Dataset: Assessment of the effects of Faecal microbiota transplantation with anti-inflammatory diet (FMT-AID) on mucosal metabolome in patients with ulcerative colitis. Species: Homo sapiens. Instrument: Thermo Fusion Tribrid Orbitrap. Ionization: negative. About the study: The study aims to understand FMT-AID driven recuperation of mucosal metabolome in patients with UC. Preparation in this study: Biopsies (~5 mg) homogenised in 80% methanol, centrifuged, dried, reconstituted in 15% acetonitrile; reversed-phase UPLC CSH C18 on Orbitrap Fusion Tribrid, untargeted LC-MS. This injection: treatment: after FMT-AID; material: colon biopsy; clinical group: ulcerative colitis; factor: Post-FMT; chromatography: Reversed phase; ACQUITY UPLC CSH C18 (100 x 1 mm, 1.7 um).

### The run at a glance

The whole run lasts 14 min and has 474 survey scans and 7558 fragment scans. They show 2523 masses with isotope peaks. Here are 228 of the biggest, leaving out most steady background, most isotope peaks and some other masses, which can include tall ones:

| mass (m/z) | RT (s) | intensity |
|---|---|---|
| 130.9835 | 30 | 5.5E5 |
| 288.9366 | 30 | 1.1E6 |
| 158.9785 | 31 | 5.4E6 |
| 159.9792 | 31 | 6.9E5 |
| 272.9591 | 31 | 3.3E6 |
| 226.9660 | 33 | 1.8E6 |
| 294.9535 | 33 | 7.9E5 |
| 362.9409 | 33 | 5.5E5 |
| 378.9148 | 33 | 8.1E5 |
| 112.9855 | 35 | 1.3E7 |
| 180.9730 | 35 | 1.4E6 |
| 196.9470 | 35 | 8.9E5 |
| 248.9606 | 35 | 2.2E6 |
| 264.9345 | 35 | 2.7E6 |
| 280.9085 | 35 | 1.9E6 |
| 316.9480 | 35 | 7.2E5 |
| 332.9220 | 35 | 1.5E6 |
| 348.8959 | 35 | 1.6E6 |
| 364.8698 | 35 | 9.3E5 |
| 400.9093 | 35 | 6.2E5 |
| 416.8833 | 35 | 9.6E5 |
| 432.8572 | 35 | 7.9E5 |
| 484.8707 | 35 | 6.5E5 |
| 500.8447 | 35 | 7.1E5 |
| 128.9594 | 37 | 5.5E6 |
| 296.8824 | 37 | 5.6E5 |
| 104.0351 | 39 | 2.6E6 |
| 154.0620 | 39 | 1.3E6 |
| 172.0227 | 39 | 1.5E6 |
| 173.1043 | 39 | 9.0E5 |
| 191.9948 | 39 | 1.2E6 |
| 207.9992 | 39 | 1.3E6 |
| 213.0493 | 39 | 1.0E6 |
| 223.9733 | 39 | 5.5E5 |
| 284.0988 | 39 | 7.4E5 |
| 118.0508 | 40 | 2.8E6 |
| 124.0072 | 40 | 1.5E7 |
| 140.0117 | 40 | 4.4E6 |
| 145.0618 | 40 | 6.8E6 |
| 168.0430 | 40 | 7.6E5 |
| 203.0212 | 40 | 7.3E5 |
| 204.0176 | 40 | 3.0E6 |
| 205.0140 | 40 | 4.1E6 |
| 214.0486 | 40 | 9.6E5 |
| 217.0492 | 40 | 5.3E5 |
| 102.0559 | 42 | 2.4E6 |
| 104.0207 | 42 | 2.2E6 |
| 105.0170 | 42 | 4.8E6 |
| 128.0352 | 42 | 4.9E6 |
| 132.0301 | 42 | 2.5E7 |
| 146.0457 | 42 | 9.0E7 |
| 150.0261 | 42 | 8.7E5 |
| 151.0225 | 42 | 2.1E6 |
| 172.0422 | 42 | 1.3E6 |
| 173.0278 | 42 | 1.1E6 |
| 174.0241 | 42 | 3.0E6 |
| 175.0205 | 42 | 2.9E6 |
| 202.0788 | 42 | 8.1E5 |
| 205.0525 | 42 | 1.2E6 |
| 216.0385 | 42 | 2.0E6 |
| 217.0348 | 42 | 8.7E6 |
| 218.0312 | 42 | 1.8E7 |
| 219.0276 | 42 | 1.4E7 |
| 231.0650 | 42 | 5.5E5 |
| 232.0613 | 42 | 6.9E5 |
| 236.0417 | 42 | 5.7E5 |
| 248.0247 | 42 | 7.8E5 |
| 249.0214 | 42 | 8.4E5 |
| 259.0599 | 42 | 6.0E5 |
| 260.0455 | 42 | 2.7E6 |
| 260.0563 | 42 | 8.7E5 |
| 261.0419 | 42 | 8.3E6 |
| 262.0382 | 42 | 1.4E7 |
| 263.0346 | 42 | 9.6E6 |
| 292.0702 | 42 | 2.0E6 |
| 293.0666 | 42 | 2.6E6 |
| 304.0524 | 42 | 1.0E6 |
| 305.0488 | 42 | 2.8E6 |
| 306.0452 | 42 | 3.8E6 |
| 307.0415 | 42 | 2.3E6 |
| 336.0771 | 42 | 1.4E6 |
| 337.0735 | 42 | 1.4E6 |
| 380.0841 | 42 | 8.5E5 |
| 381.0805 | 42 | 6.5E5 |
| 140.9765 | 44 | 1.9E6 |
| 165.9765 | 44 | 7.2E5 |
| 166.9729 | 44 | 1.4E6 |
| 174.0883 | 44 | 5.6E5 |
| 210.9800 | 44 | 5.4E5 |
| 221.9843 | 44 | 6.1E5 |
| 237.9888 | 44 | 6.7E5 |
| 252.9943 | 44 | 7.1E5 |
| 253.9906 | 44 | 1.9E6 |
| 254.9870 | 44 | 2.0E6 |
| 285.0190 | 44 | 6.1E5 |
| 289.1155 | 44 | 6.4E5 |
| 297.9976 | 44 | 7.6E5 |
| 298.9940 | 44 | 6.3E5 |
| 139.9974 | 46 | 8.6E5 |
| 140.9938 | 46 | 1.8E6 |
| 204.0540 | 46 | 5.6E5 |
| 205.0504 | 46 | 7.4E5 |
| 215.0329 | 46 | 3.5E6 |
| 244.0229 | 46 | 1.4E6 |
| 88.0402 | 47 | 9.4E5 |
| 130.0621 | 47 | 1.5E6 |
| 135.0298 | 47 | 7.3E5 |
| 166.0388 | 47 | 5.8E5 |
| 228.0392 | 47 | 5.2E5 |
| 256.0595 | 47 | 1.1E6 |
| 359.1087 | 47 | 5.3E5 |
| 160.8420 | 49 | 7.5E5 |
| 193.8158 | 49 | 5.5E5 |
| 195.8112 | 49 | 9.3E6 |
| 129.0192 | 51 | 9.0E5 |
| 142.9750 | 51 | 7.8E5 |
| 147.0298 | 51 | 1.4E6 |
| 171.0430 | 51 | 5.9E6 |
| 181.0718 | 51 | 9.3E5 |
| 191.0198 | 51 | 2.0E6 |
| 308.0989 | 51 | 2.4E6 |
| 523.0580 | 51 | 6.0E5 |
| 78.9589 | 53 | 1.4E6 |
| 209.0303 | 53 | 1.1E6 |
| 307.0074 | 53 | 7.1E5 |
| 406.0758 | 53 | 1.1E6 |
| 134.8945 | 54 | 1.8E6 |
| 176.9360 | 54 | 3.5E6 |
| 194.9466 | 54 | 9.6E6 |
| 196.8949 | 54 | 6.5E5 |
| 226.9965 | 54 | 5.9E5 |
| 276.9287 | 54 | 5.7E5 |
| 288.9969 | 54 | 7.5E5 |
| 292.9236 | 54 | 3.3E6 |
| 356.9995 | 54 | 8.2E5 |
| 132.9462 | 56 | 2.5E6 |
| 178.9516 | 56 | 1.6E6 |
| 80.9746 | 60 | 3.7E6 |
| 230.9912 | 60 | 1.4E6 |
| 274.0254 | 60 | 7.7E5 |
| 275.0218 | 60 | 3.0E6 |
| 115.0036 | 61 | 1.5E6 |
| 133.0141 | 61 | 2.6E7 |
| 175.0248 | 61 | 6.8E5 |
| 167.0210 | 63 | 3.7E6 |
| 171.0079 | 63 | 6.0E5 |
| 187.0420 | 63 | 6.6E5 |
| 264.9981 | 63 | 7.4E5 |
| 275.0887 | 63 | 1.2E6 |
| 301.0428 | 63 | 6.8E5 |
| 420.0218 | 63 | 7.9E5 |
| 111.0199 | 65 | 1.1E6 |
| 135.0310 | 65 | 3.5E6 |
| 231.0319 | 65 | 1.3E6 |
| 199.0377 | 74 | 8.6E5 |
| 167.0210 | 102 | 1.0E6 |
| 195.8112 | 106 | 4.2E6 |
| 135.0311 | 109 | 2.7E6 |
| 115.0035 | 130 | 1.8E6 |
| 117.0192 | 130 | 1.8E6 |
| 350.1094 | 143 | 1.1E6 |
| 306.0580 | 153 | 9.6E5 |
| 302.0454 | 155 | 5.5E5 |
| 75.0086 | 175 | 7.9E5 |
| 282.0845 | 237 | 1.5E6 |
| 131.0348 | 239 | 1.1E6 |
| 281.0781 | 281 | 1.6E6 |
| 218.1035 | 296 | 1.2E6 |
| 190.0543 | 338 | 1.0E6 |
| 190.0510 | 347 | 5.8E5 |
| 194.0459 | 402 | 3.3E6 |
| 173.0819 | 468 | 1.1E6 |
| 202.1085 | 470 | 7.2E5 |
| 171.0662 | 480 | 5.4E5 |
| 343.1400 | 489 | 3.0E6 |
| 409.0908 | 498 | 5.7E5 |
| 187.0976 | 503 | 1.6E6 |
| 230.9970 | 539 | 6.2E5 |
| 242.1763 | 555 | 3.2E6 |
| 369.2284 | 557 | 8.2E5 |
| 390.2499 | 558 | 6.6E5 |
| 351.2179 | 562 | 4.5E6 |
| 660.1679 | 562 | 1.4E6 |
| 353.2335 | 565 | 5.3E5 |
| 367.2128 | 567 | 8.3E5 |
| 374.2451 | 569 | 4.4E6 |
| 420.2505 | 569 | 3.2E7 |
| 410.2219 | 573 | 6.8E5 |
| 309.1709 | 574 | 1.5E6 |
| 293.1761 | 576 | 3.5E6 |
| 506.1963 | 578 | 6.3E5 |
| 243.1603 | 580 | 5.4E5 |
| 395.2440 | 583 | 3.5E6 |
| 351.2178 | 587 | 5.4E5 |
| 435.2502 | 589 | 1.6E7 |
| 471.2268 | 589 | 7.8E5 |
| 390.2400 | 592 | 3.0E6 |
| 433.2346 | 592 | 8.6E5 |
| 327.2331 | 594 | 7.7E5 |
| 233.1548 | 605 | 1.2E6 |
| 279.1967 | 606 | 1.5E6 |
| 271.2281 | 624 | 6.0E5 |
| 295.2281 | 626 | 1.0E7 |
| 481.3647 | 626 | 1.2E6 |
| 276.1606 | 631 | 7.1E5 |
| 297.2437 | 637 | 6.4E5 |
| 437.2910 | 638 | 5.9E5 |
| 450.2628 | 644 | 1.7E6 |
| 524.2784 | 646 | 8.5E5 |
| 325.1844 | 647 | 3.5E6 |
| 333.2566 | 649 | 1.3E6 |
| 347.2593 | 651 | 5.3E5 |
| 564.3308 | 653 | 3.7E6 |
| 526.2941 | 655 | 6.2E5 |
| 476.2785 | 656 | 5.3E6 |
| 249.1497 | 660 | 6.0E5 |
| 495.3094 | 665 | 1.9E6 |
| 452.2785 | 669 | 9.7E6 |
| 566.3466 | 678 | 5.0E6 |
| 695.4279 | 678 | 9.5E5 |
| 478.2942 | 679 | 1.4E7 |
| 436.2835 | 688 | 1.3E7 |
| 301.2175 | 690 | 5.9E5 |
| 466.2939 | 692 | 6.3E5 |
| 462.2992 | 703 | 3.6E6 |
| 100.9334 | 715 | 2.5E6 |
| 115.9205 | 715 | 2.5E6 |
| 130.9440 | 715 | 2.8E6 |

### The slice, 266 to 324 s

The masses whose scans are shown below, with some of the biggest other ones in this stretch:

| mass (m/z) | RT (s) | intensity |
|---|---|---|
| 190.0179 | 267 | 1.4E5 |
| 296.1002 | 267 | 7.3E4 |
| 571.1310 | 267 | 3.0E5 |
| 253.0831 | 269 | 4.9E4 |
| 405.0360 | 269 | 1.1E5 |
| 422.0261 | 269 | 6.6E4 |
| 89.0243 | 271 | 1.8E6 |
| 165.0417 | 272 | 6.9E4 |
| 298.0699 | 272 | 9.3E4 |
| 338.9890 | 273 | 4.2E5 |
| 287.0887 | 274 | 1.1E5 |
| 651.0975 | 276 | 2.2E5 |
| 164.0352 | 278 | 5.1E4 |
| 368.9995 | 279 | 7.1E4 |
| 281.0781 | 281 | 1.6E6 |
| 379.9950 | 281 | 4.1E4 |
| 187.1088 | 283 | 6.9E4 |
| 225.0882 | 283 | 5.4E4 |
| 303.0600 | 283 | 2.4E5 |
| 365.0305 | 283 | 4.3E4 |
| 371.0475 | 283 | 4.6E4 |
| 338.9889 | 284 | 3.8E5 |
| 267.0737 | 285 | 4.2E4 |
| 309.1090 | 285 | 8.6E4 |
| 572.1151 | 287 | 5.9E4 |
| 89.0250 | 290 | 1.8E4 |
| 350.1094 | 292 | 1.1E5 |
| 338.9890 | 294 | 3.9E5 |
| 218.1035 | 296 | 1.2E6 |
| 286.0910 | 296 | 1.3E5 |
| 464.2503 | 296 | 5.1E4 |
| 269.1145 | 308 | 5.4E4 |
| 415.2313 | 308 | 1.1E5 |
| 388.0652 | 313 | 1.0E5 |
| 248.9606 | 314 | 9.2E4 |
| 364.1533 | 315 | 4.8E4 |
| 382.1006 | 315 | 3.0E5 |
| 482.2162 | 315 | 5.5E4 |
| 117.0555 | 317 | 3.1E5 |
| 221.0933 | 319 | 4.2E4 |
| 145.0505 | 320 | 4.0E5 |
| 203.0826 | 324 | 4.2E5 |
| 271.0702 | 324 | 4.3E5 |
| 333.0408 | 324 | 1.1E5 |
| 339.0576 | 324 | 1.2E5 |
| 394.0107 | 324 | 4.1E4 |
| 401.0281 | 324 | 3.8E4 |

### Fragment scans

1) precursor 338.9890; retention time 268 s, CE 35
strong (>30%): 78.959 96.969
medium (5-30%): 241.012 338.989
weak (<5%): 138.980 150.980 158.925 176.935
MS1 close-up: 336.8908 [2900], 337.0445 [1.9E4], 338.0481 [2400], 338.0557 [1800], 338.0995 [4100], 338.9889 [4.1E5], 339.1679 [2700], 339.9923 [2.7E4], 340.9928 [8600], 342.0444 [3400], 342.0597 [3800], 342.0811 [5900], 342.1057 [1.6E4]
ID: C6H13O12P2-; most likely C6H14O12P2 as [M-H]-. No structure assigned. Likely class: Organooxygen compounds.

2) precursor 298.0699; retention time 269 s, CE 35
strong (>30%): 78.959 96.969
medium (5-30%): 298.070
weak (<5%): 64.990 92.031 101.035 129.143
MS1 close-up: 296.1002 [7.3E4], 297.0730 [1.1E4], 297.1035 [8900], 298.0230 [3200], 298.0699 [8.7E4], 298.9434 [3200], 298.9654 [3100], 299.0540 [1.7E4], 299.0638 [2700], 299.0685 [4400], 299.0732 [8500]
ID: Composition C9H17NO8P-; not identified further. Likely class: Carboxylic acids and derivatives.

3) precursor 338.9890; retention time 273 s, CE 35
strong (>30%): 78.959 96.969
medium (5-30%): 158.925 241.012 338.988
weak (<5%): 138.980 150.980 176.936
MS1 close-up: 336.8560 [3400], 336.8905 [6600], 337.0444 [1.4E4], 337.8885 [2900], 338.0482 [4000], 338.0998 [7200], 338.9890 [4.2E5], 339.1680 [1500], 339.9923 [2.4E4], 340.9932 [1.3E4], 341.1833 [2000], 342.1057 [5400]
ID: C6H13O12P2-; most likely C6H14O12P2 as [M-H]-. No structure assigned. Likely class: Organooxygen compounds.

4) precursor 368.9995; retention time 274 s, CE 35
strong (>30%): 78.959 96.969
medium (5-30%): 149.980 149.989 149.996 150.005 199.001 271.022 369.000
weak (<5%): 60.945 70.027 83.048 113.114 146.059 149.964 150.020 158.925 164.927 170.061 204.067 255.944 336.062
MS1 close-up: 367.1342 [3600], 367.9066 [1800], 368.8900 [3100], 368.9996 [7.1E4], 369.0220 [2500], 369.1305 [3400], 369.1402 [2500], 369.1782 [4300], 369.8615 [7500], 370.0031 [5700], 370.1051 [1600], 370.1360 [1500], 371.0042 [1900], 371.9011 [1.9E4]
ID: C7H15O13P2-; most likely C7H16O13P2 as [M-H]-. No structure assigned. Likely class: Organooxygen compounds.
Candidates for C7H16O13P2 [M-H]-, with the chance of each: sedoheptulose 1,7-bisphosphate, O=C(COP(=O)(O)O)C(O)C(O)C(O)C(O)COP(=O)(O)O: 0.15; O=P(O)(O)OCC1OC(O)(COP(=O)(O)O)C(O)C(O)C1O (in silico): 0.09; O=C(CO)C(O)C(O)C(O)C(O)COP(=O)(O)OP(=O)(O)O: 0.06; glycero-manno-heptose 1,7-bisphosphate, O=P(O)(O)OCC(O)C1OC(OP(=O)(O)O)C(O)C(O)C1O: 0.04; not listed: 0.66

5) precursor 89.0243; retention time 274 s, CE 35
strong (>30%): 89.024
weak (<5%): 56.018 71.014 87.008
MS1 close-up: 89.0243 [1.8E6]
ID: Composition C3H5O3-; not identified further.
Candidates for C3H6O3 [M-H]-, with the chance of each: Dihydroxyacetone, O=C(CO)CO: 0.34; Lactic acid, CC(O)C(=O)O: 0.05; 1,1-dihydroxypropan-2-one, CC(=O)C(O)O: 0.04; not listed: 0.57

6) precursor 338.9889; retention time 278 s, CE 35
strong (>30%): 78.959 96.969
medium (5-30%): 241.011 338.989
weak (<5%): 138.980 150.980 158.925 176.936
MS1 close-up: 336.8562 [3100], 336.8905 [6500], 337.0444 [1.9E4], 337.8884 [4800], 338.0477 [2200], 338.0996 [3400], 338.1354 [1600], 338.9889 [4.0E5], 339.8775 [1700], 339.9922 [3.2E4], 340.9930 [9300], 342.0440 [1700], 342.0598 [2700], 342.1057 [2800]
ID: C6H13O12P2-; most likely C6H14O12P2 as [M-H]-. No structure assigned. Likely class: Organooxygen compounds.

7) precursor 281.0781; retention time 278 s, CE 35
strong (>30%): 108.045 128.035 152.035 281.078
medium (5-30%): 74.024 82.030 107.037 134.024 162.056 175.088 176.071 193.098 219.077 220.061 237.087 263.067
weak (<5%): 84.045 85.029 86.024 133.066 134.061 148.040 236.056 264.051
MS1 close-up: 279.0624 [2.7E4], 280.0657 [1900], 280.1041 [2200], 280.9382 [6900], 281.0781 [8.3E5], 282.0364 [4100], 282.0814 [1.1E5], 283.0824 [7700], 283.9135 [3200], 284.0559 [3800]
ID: Composition C12H13N2O6-; not identified further. Likely class: Carboxylic acids and derivatives.

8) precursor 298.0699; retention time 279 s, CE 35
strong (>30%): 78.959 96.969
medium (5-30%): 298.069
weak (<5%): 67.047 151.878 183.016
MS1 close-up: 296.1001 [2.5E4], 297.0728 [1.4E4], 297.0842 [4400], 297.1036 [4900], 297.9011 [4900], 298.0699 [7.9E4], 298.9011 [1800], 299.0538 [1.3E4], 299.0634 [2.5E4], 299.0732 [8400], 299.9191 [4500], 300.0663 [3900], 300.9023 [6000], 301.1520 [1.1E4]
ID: Composition C9H17NO8P-; not identified further.

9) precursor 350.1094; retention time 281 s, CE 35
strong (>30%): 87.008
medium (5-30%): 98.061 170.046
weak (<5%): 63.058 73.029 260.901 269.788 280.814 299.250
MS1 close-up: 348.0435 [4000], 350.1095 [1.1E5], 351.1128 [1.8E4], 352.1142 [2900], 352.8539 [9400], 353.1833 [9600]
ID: C13H20NO10-; most likely C13H21NO10 as [M-H]-. No structure assigned. Likely class: Organooxygen compounds.
Candidates for C13H21NO10 [M-H]-, with the chance of each: N-Acetyl-9-O-acetylneuraminic acid, CC(=O)NC1C(O)CC(O)(C(=O)O)OC1C(O)C(O)COC(C)=O: 0.47; 7-O-Acetyl-N-acetylneuraminic acid, CC(=O)NC1C(O)CC(O)(C(=O)O)OC1C(OC(C)=O)C(O)CO: 0.10; CC(=O)NC(C(O)CC(=O)C(=O)O)C(O)C(O)C(O)COC(C)=O: 0.05; CC(=O)NC1C(O)CC(O)(C(=O)O)OC1C(O)C(CO)OC(C)=O: 0.04; CC(=O)NC1C(OC(C)=O)CC(O)(C(=O)O)OC1C(O)C(O)CO: 0.03; not listed: 0.31

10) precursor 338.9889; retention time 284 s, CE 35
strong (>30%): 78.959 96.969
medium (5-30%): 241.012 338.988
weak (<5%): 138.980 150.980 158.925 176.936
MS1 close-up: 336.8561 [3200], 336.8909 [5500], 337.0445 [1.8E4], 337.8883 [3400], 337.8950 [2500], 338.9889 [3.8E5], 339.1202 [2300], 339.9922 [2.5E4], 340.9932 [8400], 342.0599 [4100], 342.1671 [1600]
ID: C6H13O12P2-; most likely C6H14O12P2 as [M-H]-. No structure assigned. Likely class: Organooxygen compounds.

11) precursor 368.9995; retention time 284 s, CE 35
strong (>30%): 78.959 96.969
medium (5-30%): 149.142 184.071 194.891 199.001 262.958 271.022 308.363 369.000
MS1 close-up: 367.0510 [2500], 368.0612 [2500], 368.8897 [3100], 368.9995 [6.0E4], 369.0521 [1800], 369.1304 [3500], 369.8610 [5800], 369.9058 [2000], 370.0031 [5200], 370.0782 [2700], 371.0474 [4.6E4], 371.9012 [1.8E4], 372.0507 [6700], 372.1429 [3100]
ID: C7H15O13P2-; most likely C7H16O13P2 as [M-H]-. No structure assigned. Likely class: Organooxygen compounds.
Candidates for C7H16O13P2 [M-H]-, with the chance of each: sedoheptulose 1,7-bisphosphate, O=C(COP(=O)(O)O)C(O)C(O)C(O)C(O)COP(=O)(O)O: 0.15; O=P(O)(O)OCC1OC(O)(COP(=O)(O)O)C(O)C(O)C1O (in silico): 0.09; O=C(CO)C(O)C(O)C(O)C(O)COP(=O)(O)OP(=O)(O)O: 0.06; glycero-manno-heptose 1,7-bisphosphate, O=P(O)(O)OCC(O)C1OC(OP(=O)(O)O)C(O)C(O)C1O: 0.04; not listed: 0.66

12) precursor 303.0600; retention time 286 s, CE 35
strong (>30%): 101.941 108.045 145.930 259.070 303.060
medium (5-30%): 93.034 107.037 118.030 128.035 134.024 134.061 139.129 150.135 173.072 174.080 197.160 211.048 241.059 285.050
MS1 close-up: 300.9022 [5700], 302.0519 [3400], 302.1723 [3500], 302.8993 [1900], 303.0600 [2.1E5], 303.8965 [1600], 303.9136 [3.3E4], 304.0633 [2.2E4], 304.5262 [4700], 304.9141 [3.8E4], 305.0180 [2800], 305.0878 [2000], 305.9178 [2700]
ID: C12H12N2NaO6-; most likely C12H14N2O6 as [M+Na-2H]-. No structure assigned. Likely class: Carboxylic acids and derivatives. This ion alone may not settle the call.

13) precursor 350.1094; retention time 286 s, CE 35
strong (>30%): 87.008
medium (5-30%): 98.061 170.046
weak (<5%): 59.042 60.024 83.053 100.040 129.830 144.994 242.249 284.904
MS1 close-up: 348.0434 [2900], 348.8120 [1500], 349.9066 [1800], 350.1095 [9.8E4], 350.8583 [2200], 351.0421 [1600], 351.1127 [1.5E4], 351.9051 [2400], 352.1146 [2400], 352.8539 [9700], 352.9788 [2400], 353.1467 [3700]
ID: C13H20NO10-; most likely C13H21NO10 as [M-H]-. No structure assigned. Likely class: Organooxygen compounds.
Candidates for C13H21NO10 [M-H]-, with the chance of each: N-Acetyl-9-O-acetylneuraminic acid, CC(=O)NC1C(O)CC(O)(C(=O)O)OC1C(O)C(O)COC(C)=O: 0.47; 7-O-Acetyl-N-acetylneuraminic acid, CC(=O)NC1C(O)CC(O)(C(=O)O)OC1C(OC(C)=O)C(O)CO: 0.10; CC(=O)NC(C(O)CC(=O)C(=O)O)C(O)C(O)C(O)COC(C)=O: 0.05; CC(=O)NC1C(O)CC(O)(C(=O)O)OC1C(O)C(CO)OC(C)=O: 0.04; CC(=O)NC1C(OC(C)=O)CC(O)(C(=O)O)OC1C(O)C(O)CO: 0.03; not listed: 0.31

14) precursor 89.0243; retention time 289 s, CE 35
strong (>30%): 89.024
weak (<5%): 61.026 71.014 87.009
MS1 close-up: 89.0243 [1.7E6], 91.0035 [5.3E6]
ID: C3H5O3-; most likely C3H6O3 as [M-H]-. No structure assigned.

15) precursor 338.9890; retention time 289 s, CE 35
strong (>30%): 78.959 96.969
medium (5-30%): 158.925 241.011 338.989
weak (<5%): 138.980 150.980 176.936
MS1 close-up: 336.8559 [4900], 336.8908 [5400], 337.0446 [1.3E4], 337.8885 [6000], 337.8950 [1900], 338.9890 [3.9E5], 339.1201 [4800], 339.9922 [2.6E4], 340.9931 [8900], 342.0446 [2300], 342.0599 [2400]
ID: C6H13O12P2-; most likely C6H14O12P2 as [M-H]-. No structure assigned. Likely class: Organooxygen compounds.

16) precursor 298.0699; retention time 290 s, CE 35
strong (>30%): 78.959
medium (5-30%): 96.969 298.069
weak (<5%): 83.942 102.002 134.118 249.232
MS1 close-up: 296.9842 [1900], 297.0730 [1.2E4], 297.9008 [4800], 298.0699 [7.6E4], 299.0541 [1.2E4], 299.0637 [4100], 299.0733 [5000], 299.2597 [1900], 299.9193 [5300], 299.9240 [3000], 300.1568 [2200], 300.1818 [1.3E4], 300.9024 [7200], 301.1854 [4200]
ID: C9H17NO8P-; most likely C9H18NO8P as [M-H]-. No structure assigned.
Candidates for C9H18NO8P [M-H]-, with the chance of each: Phosphopantothenic acid, CC(C)(COP(=O)(O)O)C(O)C(=O)NCCC(=O)O: 0.42; CC(C)(CO)C(O)C(=O)NCCC(=O)OP(=O)(O)O: 0.04; not listed: 0.54

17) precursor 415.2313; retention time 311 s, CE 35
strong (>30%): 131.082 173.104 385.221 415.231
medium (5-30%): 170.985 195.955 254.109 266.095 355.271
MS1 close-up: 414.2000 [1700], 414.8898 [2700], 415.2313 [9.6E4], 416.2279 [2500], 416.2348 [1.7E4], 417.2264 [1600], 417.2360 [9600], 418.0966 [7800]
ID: Neutral losses: CH2O to 385.221. Ion formula probably C17H31N6O6-.

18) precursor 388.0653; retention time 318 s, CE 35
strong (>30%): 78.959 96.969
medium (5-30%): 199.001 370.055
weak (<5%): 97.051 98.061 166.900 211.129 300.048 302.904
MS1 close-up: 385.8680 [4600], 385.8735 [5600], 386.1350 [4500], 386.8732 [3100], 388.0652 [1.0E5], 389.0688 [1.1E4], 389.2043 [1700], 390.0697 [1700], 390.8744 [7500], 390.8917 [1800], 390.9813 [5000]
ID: [M-H]- of C11H20NO12P; best candidate, uncertain: 5-N-Acetyl-9-O-phospho-neuraminic acid, CC(=O)NC1C(O)CC(O)(C(=O)O)OC1C(O)C(O)COP(=O)(O)O. Likely class: Organooxygen compounds.
Candidates for C11H20NO12P [M-H]-, with the chance of each: 5-N-Acetyl-9-O-phospho-neuraminic acid, CC(=O)NC1C(O)CC(O)(C(=O)O)OC1C(O)C(O)COP(=O)(O)O: 0.69; CC(=O)NC(C(O)CC(=O)C(=O)O)C(O)C(O)C(O)COP(=O)(O)O: 0.14; not listed: 0.17

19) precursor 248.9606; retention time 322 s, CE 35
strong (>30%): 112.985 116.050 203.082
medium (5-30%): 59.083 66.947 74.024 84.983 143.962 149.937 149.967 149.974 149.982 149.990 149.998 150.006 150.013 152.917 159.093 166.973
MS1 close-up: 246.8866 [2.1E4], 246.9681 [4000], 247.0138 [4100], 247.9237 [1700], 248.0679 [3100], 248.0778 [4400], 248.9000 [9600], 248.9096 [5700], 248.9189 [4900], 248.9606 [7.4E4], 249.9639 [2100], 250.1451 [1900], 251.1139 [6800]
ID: Likely inorganic or metal-containing ion. This scan alone may not settle the call.

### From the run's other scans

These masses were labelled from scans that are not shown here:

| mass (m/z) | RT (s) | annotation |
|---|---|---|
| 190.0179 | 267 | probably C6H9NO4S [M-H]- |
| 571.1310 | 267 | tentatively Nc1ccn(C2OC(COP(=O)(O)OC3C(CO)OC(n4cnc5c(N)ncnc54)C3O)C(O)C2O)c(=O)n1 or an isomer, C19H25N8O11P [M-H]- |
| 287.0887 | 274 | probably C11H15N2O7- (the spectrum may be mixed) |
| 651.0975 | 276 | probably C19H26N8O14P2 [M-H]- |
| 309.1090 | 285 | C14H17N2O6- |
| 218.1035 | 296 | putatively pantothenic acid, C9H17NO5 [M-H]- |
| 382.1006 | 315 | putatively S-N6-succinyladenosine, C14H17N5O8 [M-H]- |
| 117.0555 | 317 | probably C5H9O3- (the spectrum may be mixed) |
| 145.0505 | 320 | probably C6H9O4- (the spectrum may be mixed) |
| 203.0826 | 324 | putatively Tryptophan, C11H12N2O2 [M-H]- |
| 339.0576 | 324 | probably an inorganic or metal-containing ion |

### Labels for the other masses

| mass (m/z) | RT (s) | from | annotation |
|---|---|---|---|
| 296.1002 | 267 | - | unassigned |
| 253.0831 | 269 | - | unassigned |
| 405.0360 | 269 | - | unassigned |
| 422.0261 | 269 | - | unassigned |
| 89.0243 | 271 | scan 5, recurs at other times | C3H5O3- (perhaps background, or a peak's tail) |
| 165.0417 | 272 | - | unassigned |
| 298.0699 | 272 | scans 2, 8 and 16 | probably C9H18NO8P [M-H]- |
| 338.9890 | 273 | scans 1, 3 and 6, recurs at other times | probably C6H14O12P2 [M-H]- (perhaps background, or a peak's tail) |
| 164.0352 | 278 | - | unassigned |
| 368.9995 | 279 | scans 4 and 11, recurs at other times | probably C7H16O13P2 [M-H]- (perhaps background, or a peak's tail) |
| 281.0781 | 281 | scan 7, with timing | probably [M-H]- of the molecule that gives 303.0600 (C12H14N2O6) |
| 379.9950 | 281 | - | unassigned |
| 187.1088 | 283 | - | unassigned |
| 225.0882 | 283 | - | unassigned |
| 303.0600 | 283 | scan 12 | probably C12H14N2O6 [M+Na-2H]- |
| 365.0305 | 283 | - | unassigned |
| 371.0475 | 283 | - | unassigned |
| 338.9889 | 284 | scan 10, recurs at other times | probably C6H14O12P2 [M-H]- (perhaps background, or a peak's tail) |
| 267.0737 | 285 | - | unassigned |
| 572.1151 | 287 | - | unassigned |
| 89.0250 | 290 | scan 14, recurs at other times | probably C3H6O3 [M-H]- (perhaps background, or a peak's tail) |
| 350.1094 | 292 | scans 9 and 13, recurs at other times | probably C13H21NO10 [M-H]- (perhaps background, or a peak's tail) |
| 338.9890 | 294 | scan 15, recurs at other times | probably C6H14O12P2 [M-H]- (perhaps background, or a peak's tail) |
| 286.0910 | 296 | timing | probably [M-H+HCOONa]- of the molecule that gives 218.1035 (putatively pantothenic acid) |
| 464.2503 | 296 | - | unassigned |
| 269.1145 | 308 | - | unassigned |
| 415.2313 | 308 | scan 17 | tentatively C17H31N6O6- |
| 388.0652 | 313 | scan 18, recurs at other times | tentatively 5-N-Acetyl-9-O-phospho-neuraminic acid, C11H20NO12P [M-H]- (perhaps background, or a peak's tail) |
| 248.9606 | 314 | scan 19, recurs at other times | probably an inorganic or metal-containing ion (perhaps background, or a peak's tail) |
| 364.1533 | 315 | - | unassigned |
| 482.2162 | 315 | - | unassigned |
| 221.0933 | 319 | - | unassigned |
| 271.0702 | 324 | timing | probably [M-H+HCOONa]- of the molecule that gives 203.0826 (putatively Tryptophan) |
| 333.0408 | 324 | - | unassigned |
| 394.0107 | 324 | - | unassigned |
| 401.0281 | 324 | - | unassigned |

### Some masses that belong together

- At 283 s, 2 masses probably come from one molecule, C12H14N2O6: 303.0600 [M+Na-2H]- and 281.0781 [M-H]-.
- At 296 s, 2 masses probably come from one molecule, putatively pantothenic acid (C9H17NO5): 218.1035 [M-H]- and 286.0910 [M-H+HCOONa]-.
- At 324 s, 2 masses probably come from one molecule, putatively Tryptophan (C11H12N2O2): 203.0826 [M-H]- and 271.0702 [M-H+HCOONa]-.